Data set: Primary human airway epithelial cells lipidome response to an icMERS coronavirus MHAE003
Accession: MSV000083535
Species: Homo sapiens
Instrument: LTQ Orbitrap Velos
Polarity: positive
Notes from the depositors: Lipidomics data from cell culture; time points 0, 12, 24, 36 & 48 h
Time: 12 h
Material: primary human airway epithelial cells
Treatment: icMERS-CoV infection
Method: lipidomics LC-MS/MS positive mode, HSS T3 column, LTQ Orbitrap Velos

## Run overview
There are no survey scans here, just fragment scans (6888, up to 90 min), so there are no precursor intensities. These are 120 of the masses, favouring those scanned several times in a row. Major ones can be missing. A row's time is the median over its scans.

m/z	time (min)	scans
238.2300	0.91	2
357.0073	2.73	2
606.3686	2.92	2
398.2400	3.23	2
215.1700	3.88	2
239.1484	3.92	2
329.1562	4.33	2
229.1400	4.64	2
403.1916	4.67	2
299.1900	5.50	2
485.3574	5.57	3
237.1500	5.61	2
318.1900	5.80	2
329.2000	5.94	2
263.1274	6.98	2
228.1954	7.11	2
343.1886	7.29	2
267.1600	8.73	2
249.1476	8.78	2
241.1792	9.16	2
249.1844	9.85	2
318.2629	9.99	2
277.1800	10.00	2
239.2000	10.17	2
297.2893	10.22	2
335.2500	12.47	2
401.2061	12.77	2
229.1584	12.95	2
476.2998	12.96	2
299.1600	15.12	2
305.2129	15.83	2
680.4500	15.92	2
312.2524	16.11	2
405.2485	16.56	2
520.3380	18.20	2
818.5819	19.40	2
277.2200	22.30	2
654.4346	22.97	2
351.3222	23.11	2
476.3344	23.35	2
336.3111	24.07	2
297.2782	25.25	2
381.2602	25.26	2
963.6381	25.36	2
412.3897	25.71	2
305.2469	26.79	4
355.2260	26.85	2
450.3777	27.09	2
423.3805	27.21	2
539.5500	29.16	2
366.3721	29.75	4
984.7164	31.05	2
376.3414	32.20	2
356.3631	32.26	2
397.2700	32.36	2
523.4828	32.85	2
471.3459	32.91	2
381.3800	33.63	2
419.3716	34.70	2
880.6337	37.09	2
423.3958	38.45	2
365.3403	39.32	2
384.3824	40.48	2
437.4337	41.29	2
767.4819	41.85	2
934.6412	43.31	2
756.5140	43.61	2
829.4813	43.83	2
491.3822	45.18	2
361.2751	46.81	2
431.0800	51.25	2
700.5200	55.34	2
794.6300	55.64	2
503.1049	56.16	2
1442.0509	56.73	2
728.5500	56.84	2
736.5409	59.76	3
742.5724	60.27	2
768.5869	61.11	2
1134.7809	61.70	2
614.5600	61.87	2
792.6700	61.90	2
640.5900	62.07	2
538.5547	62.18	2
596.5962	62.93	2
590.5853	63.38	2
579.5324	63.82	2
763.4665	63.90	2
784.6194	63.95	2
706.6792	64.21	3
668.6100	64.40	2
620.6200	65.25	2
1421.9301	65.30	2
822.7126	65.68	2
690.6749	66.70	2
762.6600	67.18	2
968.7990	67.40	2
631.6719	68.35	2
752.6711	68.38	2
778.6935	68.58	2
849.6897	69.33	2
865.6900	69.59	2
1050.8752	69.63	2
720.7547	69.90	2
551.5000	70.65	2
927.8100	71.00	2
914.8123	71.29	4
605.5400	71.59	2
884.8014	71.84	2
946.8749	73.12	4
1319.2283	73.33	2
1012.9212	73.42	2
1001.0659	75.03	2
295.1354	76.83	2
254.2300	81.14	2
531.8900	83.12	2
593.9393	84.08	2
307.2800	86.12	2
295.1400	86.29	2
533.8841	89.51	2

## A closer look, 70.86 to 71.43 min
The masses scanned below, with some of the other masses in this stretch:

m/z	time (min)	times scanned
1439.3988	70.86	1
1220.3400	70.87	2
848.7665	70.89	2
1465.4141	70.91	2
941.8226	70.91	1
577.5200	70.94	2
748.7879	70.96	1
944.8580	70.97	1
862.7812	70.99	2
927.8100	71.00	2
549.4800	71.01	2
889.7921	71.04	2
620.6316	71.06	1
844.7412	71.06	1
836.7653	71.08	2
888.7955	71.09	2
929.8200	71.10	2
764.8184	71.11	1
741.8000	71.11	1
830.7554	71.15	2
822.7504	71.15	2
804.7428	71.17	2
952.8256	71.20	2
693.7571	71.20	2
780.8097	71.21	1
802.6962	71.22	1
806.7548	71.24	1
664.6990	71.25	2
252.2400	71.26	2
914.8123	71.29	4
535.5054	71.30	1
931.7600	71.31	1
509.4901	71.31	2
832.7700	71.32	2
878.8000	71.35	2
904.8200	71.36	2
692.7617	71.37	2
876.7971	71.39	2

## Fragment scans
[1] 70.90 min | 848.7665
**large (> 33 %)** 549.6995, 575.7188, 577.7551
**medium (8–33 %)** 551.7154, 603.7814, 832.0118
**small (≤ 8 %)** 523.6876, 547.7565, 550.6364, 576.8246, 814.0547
Tentative composition C53H102NO6+.

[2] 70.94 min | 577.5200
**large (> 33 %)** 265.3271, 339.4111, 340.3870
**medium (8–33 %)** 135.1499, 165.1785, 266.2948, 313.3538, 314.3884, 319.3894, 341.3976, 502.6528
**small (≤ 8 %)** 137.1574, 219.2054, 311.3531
Ion formula C37H69O4+; adduct and structure open. A better scan would help confirm this.

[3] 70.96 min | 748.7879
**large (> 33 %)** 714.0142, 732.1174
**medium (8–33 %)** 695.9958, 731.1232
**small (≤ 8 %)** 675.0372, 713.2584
Tentative composition C50H102NO2+. A better scan would help confirm this. Some main peaks are unassigned, so the spectrum may be mixed.

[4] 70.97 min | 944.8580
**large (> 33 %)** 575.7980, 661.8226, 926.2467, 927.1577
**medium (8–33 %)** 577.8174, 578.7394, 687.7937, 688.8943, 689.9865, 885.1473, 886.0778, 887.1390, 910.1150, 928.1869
Tentative composition C60H114NO6+. A better scan would help confirm this.

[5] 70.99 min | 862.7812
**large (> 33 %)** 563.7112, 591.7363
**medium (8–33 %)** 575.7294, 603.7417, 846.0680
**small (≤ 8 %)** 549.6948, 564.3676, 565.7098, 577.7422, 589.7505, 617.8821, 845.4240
Tentative composition C54H104NO6+. A better scan would help confirm this.

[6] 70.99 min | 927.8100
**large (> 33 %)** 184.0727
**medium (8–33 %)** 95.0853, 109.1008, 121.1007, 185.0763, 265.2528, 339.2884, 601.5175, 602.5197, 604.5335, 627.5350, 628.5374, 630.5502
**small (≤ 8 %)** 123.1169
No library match. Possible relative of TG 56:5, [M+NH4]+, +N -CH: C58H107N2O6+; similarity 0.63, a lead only. No formula scored well. Low-mass fragments fit 123.1169 C9H15+, 121.1007 C9H13+, 109.1008 C8H13+, 95.0853 C7H11+.

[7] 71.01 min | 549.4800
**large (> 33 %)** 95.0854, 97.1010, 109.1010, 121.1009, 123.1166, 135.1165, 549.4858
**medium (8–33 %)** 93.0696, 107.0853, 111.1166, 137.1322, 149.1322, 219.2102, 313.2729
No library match. No formula scored well. Low-mass fragments fit 149.1322 C11H17+, 137.1322 C10H17+, 135.1165 C10H15+, 123.1166 C9H15+, 121.1009 C9H13+, 111.1166 C8H15+, 109.1010 C8H13+, 107.0853 C8H11+, 97.1010 C7H13+, 95.0854 C7H11+, 93.0696 C7H9+.

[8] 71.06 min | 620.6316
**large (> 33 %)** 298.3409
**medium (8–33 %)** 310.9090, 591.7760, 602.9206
Tentative composition C41H82NO2+. A better scan would help confirm this.

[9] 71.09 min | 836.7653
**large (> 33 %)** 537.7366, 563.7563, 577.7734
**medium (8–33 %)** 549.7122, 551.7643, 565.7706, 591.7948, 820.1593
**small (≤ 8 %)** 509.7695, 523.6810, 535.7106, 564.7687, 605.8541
Ion formula C52H102NO6+; adduct and structure open. A better scan would help confirm this.

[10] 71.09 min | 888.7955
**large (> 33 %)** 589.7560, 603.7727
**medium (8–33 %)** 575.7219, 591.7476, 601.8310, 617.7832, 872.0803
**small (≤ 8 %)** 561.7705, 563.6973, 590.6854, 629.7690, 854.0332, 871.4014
Ion formula C56H106NO6+; adduct and structure open. A better scan would help confirm this.

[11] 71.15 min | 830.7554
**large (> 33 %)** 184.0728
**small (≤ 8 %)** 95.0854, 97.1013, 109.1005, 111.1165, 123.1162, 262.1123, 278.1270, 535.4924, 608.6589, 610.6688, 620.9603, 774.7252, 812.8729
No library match. No formula scored well. Low-mass fragments fit 123.1162 C9H15+, 109.1005 C8H13+, 97.1013 C7H13+.

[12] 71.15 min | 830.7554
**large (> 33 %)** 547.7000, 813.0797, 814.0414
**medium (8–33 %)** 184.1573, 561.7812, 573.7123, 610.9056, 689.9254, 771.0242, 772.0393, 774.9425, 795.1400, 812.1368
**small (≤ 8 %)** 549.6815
Tentative composition C53H100NO5+. A better scan would help confirm this.

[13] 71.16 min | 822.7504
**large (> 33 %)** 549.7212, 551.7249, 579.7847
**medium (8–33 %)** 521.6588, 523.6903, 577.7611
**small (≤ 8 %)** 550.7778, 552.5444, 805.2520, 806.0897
Ion formula C51H100NO6+; adduct and structure open. A better scan would help confirm this.

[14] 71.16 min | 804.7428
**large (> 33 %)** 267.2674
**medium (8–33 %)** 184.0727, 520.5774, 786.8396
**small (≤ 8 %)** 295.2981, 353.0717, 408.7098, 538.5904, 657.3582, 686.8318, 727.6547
Tentative composition C51H98NO5+.
Fragment ions: 267.2674: C18H35O+; 295.2981: C20H39O+; 520.5774: C36H74N+; 538.5904: C36H76NO+; 727.6547: C48H87O4+

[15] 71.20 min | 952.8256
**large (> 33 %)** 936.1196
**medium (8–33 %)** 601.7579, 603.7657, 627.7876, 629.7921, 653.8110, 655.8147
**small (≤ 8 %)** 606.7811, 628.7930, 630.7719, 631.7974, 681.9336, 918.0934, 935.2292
Tentative composition C61H110NO6+. A better scan would help confirm this. Some main peaks are unassigned, so the spectrum may be mixed.

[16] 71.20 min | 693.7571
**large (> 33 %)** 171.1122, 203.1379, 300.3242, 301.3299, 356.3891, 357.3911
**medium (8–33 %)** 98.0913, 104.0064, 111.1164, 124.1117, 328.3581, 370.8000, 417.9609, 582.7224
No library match. No formula scored well. Low-mass fragments fit 124.1117 C8H14N+, 111.1164 C8H15+.

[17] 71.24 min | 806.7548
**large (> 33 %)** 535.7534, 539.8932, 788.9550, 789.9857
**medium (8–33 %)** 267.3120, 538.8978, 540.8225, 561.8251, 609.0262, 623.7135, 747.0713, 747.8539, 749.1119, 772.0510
Tentative composition C51H100NO5+. A better scan would help confirm this.

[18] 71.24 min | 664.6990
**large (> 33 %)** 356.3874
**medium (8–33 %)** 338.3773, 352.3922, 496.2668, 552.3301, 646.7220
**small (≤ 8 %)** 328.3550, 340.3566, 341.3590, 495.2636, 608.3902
Reads as inorganic or metal-containing ion. A better scan would help confirm this.

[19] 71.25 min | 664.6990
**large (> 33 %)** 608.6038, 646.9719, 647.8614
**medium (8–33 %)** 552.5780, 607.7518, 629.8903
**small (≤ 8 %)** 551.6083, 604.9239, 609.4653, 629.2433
Reads as inorganic or metal-containing ion. A better scan would help confirm this.

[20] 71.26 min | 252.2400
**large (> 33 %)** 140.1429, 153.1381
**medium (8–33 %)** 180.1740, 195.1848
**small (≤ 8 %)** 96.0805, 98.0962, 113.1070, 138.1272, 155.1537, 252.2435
Ion C15H30N3+, likely [M+H]+ of C15H29N3; structure open.
Fragment ions: 98.0962: C6H12N+; 138.1272: C9H16N+; 140.1429: C9H18N+; 153.1381: C9H17N2+ (C6H13N lost); 180.1740: C12H22N+ (C3H8N2 lost); 195.1848: C12H23N2+ (C3H7N lost); 252.2435: precursor

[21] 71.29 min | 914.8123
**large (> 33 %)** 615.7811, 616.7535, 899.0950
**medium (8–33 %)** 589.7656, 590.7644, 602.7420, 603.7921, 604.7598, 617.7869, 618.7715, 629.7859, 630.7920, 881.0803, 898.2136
Tentative composition C58H108NO6+.

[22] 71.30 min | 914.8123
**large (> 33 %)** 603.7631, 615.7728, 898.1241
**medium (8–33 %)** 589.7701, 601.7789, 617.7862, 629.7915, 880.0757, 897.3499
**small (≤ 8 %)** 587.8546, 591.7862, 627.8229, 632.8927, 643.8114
Tentative composition C58H108NO6+.

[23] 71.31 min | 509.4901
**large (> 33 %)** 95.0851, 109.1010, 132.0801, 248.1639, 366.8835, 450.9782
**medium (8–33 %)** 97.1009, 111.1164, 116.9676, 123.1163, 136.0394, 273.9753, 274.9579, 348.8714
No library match. No formula scored well. Low-mass fragments fit 132.0801 C9H10N+, 123.1163 C9H15+, 111.1164 C8H15+, 109.1010 C8H13+, 97.1009 C7H13+, 95.0851 C7H11+.

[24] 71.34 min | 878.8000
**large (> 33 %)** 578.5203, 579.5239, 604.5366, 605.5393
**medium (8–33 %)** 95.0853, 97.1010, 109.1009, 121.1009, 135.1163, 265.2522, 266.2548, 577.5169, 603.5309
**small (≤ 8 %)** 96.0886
Tentative composition C55H106NO6+. What was isolated is the M+2 isotope of that ion.

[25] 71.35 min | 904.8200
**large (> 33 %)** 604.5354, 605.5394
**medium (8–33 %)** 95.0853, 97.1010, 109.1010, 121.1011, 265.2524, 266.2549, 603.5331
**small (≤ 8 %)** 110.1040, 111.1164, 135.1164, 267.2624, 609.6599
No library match. No formula scored well. Low-mass fragments fit 135.1164 C10H15+, 121.1011 C9H13+, 111.1164 C8H15+, 109.1010 C8H13+, 97.1010 C7H13+, 95.0853 C7H11+.

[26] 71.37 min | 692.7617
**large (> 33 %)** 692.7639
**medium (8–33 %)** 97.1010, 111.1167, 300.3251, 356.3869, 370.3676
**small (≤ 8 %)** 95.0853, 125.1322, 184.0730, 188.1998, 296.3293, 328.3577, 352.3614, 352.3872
Reads as inorganic or metal-containing ion. A better scan would help confirm this.

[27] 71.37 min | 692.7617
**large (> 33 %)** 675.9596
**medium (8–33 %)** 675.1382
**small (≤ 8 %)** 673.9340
Reads as inorganic or metal-containing ion. A better scan would help confirm this.

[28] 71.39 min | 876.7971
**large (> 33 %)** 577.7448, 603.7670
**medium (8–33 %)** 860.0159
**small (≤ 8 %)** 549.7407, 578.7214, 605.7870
Tentative composition C55H106NO6+.

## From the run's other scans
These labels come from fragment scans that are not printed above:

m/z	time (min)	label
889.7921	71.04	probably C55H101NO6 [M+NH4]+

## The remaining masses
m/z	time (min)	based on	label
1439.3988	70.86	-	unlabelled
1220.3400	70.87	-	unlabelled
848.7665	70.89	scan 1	tentatively C53H102NO6+
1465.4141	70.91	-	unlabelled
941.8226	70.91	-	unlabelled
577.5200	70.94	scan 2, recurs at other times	probably C37H69O4+ (perhaps background, or a peak's tail)
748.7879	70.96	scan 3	tentatively C50H102NO2+ (the spectrum may be mixed)
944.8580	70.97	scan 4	tentatively C60H114NO6+
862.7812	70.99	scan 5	tentatively C54H104NO6+
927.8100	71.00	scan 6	unlabelled
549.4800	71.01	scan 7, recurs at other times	unlabelled (perhaps background, or a peak's tail)
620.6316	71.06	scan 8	tentatively C41H82NO2+
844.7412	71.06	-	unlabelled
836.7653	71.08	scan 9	probably C52H102NO6+
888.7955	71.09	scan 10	probably C56H106NO6+
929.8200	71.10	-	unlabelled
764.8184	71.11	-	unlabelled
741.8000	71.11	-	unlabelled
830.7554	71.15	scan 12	tentatively C53H100NO5+
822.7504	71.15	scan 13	probably C51H100NO6+
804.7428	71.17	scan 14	tentatively C51H98NO5+
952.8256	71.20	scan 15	tentatively C61H110NO6+ (the spectrum may be mixed)
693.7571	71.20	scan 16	unlabelled
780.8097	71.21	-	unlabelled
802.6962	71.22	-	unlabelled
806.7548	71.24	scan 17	tentatively C51H100NO5+
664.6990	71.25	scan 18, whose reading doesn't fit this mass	unlabelled
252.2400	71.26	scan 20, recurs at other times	probably C15H29N3 [M+H]+ (perhaps background, or a peak's tail)
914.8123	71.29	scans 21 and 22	tentatively C58H108NO6+
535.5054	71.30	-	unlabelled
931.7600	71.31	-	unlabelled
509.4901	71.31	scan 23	unlabelled
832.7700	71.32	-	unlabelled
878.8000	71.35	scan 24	perhaps an isotope peak of C55H106NO6+
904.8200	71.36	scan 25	unlabelled
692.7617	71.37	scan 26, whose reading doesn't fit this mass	unlabelled
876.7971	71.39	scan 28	tentatively C55H106NO6+